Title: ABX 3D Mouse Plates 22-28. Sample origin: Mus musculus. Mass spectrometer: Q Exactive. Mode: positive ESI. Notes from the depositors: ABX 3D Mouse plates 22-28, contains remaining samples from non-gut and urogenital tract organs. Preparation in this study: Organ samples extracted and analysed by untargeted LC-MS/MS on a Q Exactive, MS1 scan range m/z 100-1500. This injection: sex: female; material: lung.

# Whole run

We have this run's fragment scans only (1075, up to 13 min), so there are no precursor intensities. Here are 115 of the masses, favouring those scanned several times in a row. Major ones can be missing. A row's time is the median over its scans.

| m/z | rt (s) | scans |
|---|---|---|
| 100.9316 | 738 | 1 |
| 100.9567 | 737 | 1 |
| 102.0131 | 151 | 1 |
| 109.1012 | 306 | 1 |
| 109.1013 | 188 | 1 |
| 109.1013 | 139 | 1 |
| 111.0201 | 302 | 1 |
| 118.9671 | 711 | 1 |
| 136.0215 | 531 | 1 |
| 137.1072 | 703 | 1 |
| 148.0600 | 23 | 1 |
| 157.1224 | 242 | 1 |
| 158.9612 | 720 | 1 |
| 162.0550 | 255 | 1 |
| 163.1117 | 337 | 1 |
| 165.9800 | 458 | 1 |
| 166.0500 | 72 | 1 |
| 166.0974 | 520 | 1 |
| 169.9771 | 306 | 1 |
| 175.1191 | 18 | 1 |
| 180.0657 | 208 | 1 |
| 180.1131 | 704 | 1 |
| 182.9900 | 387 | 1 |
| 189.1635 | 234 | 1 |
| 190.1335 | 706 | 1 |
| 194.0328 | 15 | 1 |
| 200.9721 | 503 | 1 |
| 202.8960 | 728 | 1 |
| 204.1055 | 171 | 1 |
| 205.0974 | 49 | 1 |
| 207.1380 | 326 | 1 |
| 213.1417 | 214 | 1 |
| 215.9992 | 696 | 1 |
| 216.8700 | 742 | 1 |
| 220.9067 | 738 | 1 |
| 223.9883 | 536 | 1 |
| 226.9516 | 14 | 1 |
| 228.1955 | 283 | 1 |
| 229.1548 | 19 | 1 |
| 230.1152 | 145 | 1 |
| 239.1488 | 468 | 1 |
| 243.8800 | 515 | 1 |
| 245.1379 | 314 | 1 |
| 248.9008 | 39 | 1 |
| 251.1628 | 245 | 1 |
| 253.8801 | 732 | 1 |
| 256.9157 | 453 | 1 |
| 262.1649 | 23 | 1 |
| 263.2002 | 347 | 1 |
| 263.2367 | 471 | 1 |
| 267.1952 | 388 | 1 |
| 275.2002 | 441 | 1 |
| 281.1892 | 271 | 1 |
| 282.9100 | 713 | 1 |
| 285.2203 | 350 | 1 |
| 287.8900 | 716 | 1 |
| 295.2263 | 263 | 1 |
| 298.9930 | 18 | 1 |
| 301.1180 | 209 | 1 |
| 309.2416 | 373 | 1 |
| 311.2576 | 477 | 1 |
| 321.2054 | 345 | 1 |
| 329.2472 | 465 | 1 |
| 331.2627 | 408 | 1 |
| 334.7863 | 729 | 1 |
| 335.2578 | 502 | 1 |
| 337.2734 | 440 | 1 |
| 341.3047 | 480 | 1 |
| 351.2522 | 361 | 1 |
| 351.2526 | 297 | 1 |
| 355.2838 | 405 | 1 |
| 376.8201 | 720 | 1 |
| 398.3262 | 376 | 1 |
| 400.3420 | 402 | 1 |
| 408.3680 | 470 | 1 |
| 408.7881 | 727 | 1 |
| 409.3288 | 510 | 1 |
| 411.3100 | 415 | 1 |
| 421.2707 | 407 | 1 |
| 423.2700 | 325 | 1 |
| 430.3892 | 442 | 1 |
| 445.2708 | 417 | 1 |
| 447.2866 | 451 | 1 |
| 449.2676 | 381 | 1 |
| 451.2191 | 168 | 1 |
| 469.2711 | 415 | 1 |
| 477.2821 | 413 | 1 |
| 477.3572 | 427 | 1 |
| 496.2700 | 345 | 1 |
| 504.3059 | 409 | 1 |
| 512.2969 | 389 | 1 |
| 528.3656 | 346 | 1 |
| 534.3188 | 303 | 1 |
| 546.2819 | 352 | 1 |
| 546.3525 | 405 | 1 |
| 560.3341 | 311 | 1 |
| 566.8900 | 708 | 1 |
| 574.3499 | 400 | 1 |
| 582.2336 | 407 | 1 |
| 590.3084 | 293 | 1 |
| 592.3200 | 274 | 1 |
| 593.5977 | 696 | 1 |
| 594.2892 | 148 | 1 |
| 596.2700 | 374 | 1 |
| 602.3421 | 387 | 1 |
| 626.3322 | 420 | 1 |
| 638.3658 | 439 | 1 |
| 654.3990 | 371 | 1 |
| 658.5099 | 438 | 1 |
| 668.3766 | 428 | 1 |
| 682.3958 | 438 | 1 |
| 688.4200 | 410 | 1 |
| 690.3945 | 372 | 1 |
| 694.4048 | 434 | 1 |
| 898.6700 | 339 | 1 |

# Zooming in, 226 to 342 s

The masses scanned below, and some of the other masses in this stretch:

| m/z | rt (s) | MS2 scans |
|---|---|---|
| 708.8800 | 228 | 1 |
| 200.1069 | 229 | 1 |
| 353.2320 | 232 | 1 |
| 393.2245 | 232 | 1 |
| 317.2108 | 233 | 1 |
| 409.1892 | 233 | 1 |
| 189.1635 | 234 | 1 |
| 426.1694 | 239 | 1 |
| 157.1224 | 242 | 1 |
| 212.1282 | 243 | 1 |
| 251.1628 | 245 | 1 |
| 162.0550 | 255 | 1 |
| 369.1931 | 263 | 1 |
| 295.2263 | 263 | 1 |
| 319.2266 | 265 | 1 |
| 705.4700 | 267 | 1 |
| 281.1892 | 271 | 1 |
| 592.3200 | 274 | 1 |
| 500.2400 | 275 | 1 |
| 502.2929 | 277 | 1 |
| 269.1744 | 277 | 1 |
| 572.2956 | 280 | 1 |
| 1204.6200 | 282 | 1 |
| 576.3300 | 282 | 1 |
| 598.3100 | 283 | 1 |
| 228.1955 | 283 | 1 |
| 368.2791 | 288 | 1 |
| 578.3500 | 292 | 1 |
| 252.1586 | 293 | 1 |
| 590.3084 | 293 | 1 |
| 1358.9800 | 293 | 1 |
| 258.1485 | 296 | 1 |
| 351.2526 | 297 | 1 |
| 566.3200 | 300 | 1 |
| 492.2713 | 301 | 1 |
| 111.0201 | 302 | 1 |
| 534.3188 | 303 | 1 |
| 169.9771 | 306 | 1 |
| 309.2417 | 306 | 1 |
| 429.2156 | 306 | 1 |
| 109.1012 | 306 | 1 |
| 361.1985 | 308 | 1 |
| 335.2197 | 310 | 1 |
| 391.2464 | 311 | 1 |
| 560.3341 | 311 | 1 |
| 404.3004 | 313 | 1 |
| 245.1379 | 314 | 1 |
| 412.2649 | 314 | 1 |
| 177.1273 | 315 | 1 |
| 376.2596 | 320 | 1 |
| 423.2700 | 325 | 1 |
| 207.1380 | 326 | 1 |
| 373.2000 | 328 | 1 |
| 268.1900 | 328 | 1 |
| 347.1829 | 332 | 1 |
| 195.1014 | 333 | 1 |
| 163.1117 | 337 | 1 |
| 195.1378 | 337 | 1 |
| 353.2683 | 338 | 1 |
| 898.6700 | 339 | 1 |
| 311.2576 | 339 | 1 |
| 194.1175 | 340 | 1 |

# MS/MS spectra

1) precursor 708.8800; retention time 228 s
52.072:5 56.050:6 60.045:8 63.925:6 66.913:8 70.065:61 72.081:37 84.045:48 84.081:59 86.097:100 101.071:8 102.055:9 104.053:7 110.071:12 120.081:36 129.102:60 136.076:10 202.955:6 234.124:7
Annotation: By mass alone: 136.076 C8H10NO+, 129.102 C6H13N2O+, 120.081 C8H10N+, 110.071 C5H8N3+, 102.055 C4H8NO2+, 101.071 C4H9N2O+, 86.097 C5H12N+, 84.081 C5H10N+, 84.045 C4H6NO+, 72.081 C4H10N+, 70.065 C4H8N+, 60.045 C2H6NO+, 56.050 C3H6N+. Commonly read as 120.081 (phenylalanine immonium), 86.097 (leucine or isoleucine immonium), 84.081 (lysine or pipecolate immonium), though other structures fit. No confident formula. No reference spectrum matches.

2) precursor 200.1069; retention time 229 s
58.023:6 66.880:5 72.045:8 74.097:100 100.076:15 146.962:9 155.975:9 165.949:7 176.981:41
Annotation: Ion formula C13H14NO+; adduct and structure open. This scan alone may not settle the call.

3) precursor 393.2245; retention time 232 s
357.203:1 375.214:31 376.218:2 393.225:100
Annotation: Tentatively 6-keto-PGF1a, CCCCCC(O)C=CC1C(O)CC(O)C1CC(=O)CCCCC(=O)O (C20H34O6, [M+Na]+). Confidence 0.65. Likely class: Fatty Acyls.
Ranked candidates for C20H34O6 [M+Na]+: 6-keto-PGF1a, CCCCCC(O)C=CC1C(O)CC(O)C1CC(=O)CCCCC(=O)O 0.65; TXB2, CCCCCC(O)C=CC1OC(O)CC(O)C1CC=CCCCC(=O)O 0.12; 19R-Hydroxy-PGE1, CC(O)CCCC(O)C=CC1C(O)CC(=O)C1CCCCCCC(=O)O 0.06; none of these 0.17
Fragment ions: 375.214: C20H32NaO5+ loss of H2O; 393.225: precursor

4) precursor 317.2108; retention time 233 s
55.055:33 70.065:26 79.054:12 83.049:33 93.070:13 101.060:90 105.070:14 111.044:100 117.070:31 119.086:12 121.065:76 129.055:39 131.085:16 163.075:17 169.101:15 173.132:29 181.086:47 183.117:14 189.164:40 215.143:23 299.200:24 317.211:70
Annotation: Mass differences fit H2O to 299.200. By mass alone: 173.132 C13H17+, 169.101 C13H13+, 131.085 C10H11+, 129.055 C6H9O3+, 121.065 C8H9O+, 119.086 C9H11+, 117.070 C9H9+, 111.044 C6H7O2+, 105.070 C8H9+, 101.060 C5H9O2+, 93.070 C7H9+, 83.049 C5H7O+, 79.054 C6H7+, 70.065 C4H8N+, 55.055 C4H7+. Commonly read as 70.065 (proline immonium), though other structures fit. No confident formula. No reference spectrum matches.

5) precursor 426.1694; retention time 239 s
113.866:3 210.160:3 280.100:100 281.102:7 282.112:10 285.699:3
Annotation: Best ion formula, uncertain: C19H28N3O6S+. Confidence 0.58.
Ranked candidates for C19H27N3O6S [M+H]+: NC(CCC(=O)NC(CSCCCc1ccccc1)C(=O)NCC(=O)O)C(=O)O 0.18; none of these 0.82
Fragment ions: 280.100: C14H18NO3S+

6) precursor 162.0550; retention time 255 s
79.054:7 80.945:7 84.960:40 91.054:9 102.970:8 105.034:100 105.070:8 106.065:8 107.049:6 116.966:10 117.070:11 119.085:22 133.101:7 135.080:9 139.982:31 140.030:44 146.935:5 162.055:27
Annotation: Ion formula C9H8NO2+; adduct and structure open.

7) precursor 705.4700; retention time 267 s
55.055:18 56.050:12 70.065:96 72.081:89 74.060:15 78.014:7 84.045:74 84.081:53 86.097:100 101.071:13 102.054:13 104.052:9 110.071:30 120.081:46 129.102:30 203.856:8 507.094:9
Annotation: By mass alone: 129.102 C6H13N2O+, 120.081 C8H10N+, 110.071 C5H8N3+, 102.054 C4H8NO2+, 101.071 C4H9N2O+, 86.097 C5H12N+, 84.081 C5H10N+, 84.045 C4H6NO+, 74.060 C3H8NO+, 72.081 C4H10N+, 70.065 C4H8N+, 56.050 C3H6N+, 55.055 C4H7+. Commonly read as 120.081 (phenylalanine immonium), 110.071 (histidine immonium), 86.097 (leucine or isoleucine immonium), though other structures fit. No confident formula. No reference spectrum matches.

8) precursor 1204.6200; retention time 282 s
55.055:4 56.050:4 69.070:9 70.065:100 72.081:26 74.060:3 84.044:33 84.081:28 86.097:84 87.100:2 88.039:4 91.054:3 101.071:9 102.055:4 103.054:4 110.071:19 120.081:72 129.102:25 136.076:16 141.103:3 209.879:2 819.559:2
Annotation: By mass alone: 136.076 C8H10NO+, 120.081 C8H10N+, 110.071 C5H8N3+, 101.071 C4H9N2O+, 86.097 C5H12N+, 84.081 C5H10N+, 84.044 C4H6NO+, 72.081 C4H10N+, 70.065 C4H8N+, 69.070 C5H9+. Commonly read as 136.076 (tyrosine immonium), 120.081 (phenylalanine immonium), 110.071 (histidine immonium), though other structures fit. No confident formula. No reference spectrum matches.

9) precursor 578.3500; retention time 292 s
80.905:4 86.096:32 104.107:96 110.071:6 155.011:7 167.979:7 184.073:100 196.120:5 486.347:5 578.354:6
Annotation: By mass alone: 110.071 C5H8N3+, 104.107 C5H14NO+, 86.096 C5H12N+. Commonly read as 104.107 (choline), though other structures fit. No confident formula. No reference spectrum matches.

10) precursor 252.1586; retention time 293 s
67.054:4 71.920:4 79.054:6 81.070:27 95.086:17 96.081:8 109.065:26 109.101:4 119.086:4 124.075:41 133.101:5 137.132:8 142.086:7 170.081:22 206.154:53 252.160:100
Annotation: Best ion formula, uncertain: C14H22NO3+. Confidence 0.62.
Ranked candidates for C14H21NO3 [M+H]+: 14-hydroxy-14-azadispiro[5.1.58.26]pentadecane-7,15-dione, O=C1N(O)C2(CCCCC2)C(=O)C12CCCCC2 0.11; none of these 0.89
Fragment ions: 67.054: C5H7+; 79.054: C6H7+; 81.070: C6H9+; 95.086: C7H11+; 96.081: C6H10N+; 109.065: C7H9O+; 109.101: C8H13+; 119.086: C9H11+; 124.075: C7H10NO+; 133.101: C10H13+; 137.132: C10H17+; 142.086: C7H12NO2+; 170.081: C8H12NO3+ loss of C6H10; 206.154: C13H20NO+ loss of CH2O2; 252.160: precursor

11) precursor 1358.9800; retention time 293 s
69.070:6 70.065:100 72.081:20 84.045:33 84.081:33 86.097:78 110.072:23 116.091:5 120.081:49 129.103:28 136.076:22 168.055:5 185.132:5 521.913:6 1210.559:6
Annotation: By mass alone: 168.055 C10H6N3+, 129.103 C6H13N2O+, 120.081 C8H10N+, 86.097 C5H12N+, 84.081 C5H10N+, 84.045 C4H6NO+, 72.081 C4H10N+, 70.065 C4H8N+, 69.070 C5H9+. Commonly read as 120.081 (phenylalanine immonium), 86.097 (leucine or isoleucine immonium), 84.081 (lysine or pipecolate immonium), though other structures fit. No confident formula. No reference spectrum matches.

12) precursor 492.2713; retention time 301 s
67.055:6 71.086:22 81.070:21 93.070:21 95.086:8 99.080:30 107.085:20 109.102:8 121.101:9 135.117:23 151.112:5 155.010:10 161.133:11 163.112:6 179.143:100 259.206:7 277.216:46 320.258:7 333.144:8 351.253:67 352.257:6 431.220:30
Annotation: Best ion formula, uncertain: C23H43NO8P+. Confidence 0.69.
Fragment ions: 67.055: C5H7+; 71.086: C5H11+; 81.070: C6H9+; 93.070: C7H9+; 95.086: C7H11+; 99.080: C6H11O+; 107.085: C8H11+; 109.102: C8H13+; 121.101: C9H13+; 135.117: C10H15+; 151.112: C10H15O+; 155.010: C3H8O5P+; 161.133: C12H17+; 163.112: C11H15O+; 179.143: C12H19O+; 259.206: C18H27O+; 277.216: C18H29O2+; 320.258: C20H34NO2+; 351.253: C21H35O4+; 431.220: C21H36O7P+ loss of C2H7NO

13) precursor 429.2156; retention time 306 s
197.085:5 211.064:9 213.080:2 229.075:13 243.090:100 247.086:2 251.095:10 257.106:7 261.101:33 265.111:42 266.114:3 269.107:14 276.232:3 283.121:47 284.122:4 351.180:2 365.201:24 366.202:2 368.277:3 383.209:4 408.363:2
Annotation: Mass differences fit CH2O2 + H2O to 365.201. Candidate ion formulas, none certain: C19H33N4O5S+, score 0.14. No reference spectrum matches.

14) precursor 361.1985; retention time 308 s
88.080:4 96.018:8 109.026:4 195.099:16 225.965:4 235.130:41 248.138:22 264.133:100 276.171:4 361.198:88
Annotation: Best ion formula, uncertain: C19H30NaO5+. Another ion of the same compound would help confirm this. Confidence 0.56.
Fragment ions: 109.026: C4H6NaO2+; 195.099: C9H16NaO3+; 235.130: C12H20NaO3+; 361.198: precursor

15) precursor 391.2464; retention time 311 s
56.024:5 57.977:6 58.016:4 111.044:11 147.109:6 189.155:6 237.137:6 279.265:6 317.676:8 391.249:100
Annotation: Ion formula C23H35O5+; adduct and structure open. This scan alone may not settle the call.

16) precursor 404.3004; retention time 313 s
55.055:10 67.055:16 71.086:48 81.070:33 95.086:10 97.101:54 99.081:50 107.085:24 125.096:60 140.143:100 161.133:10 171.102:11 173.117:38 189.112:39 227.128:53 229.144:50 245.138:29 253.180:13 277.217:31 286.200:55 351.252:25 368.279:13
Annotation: Best ion formula, uncertain: C21H42NO6+. Confidence 0.75.
Fragment ions: 55.055: C4H7+; 67.055: C5H7+; 71.086: C5H11+; 81.070: C6H9+; 95.086: C7H11+; 97.101: C7H13+; 99.081: C6H11O+; 107.085: C8H11+; 125.096: C8H13O+; 140.143: C9H18N+; 161.133: C12H17+; 171.102: C9H15O3+; 173.117: C9H17O3+; 189.112: C9H17O4+; 229.144: C12H21O4+; 245.138: C12H21O5+; 277.217: C18H29O2+; 351.252: C21H35O4+ loss of 2 H2O + NH3; 368.279: C21H38NO4+ loss of 2 H2O

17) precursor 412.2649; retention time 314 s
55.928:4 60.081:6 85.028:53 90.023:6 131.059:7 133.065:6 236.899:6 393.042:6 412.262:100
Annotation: By mass alone: 85.028 C4H5O2+, 60.081 C3H10N+. Commonly read as 85.028 (the acylcarnitine marker), though other structures fit. No confident formula. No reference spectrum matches.

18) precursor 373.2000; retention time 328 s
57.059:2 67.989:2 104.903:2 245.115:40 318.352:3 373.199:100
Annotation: Ion formula C20H30NaO5+; adduct and structure open. This scan alone may not settle the call. Confidence 0.92.
Fragment ions: 245.115: C13H18NaO3+; 373.199: precursor

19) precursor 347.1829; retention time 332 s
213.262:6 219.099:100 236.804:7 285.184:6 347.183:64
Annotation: Best ion formula, uncertain: C18H28NaO5+. Confidence 0.85.
Fragment ions: 219.099: C11H16NaO3+; 347.183: precursor

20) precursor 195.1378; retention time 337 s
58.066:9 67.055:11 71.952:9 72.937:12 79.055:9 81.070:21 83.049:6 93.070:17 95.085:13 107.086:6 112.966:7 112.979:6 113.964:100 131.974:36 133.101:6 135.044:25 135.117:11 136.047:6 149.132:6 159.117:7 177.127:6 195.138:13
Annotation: Ion formula C12H19O2+; adduct and structure open. Much of the strong signal is not assigned to this ion.

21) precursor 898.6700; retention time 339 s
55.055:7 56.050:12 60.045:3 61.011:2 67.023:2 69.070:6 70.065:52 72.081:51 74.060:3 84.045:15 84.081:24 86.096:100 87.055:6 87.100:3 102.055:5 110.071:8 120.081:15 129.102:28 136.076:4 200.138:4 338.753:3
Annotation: By mass alone: 129.102 C6H13N2O+, 120.081 C8H10N+, 110.071 C5H8N3+, 87.055 C3H7N2O+, 86.096 C5H12N+, 84.081 C5H10N+, 84.045 C4H6NO+, 72.081 C4H10N+, 70.065 C4H8N+, 69.070 C5H9+, 56.050 C3H6N+, 55.055 C4H7+. Commonly read as 86.096 (leucine or isoleucine immonium), 84.081 (lysine or pipecolate immonium), 70.065 (proline immonium), though other structures fit. No confident formula. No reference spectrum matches.

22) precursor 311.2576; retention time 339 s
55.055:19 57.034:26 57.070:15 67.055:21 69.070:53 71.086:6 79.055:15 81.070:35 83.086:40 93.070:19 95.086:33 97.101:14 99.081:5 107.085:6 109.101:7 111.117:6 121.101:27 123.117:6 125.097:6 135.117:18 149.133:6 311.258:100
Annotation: A weak lead: MG 16:1, C19H36O4, [M+H-H2O]+. Confidence 0.52.
Fragment ions: 55.055: C4H7+; 57.034: C3H5O+; 57.070: C4H9+; 67.055: C5H7+; 69.070: C5H9+; 71.086: C5H11+; 79.055: C6H7+; 81.070: C6H9+; 83.086: C6H11+; 93.070: C7H9+; 95.086: C7H11+; 97.101: C7H13+; 99.081: C6H11O+; 107.085: C8H11+; 109.101: C8H13+; 111.117: C8H15+; 121.101: C9H13+; 123.117: C9H15+; 125.097: C8H13O+; 135.117: C10H15+; 149.133: C11H17+; 311.258: precursor

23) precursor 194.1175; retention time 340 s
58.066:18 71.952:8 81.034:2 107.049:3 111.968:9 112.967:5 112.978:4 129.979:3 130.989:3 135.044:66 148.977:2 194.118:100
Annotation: Ion C11H16NO2+, likely [M]+ of C11H16NO2; structure open. Confidence 0.80.
Ranked candidates for C11H16NO2 [M]+: (4-carboxyphenyl)methyl-trimethylazanium, C[N+](C)(C)Cc1ccc(C(=O)O)cc1 0.48; (3-carboxyphenyl)methyl-trimethylazanium, C[N+](C)(C)Cc1cccc(C(=O)O)c1 0.03; none of these 0.49
Fragment ions: 58.066: C3H8N+; 107.049: C7H7O+ loss of C4H9NO; 135.044: C8H7O2+ loss of C3H9N; 194.118: precursor

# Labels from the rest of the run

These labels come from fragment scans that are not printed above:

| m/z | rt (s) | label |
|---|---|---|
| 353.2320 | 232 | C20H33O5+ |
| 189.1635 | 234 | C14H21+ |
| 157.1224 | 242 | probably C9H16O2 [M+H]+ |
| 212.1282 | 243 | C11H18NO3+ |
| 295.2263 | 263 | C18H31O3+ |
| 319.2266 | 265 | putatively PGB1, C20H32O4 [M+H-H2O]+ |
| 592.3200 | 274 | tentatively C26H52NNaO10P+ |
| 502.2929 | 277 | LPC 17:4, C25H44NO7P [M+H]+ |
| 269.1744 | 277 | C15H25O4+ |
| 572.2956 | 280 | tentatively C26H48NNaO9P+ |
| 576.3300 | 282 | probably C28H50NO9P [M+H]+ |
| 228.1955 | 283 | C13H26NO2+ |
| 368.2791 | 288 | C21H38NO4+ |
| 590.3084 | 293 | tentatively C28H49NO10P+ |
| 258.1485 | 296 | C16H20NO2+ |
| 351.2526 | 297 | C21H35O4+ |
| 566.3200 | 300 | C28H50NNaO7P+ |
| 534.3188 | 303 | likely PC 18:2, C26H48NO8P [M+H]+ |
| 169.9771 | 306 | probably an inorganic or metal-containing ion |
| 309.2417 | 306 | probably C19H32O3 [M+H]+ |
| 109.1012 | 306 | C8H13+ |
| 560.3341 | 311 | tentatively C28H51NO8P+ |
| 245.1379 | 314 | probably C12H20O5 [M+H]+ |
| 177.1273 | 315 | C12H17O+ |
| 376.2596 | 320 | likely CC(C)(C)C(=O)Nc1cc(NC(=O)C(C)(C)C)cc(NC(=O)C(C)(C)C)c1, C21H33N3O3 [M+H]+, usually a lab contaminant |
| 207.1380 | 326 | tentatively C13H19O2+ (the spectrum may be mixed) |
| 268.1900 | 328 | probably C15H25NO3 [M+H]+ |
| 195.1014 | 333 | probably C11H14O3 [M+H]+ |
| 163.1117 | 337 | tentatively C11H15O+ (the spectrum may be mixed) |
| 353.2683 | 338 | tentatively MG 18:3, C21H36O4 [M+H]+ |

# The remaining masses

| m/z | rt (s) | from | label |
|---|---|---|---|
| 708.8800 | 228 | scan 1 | unassigned |
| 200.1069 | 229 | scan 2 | probably C13H14NO+ |
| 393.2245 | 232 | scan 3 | tentatively 6-keto-PGF1a, C20H34O6 [M+Na]+ |
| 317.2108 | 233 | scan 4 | unassigned |
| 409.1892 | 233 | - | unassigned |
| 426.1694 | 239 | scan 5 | tentatively C19H28N3O6S+ |
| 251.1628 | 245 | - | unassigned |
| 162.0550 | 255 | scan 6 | probably C9H8NO2+ |
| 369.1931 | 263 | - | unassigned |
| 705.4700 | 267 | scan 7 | unassigned |
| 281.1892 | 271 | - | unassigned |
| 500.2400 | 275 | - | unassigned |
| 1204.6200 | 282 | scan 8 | unassigned |
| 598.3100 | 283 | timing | probably [M+Na]+ of the molecule that gives 576.3300 (C28H50NO9P) |
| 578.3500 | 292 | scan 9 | unassigned |
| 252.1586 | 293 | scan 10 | tentatively C14H22NO3+ |
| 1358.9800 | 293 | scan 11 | unassigned |
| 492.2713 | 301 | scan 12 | tentatively C23H43NO8P+ |
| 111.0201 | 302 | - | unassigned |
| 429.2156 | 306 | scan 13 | unassigned |
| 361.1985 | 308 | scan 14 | tentatively C19H30NaO5+ |
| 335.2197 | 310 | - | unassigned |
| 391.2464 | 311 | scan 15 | probably C23H35O5+ |
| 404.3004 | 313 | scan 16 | tentatively C21H42NO6+ |
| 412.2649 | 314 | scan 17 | unassigned |
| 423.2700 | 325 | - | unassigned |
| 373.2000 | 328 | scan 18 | probably C20H30NaO5+ |
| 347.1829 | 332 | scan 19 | tentatively C18H28NaO5+ |
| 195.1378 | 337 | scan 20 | probably C12H19O2+ (the spectrum may be mixed) |
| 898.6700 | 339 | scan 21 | unassigned |
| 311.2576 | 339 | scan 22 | tentatively MG 16:1, C19H36O4 [M+H-H2O]+ |
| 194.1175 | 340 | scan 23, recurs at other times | probably C11H16NO2 [M]+ (perhaps background, or a peak's tail) |

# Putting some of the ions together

- At 282 s, 2 masses probably come from one molecule, C28H50NO9P: 576.3300 [M+H]+ and 598.3100 [M+Na]+.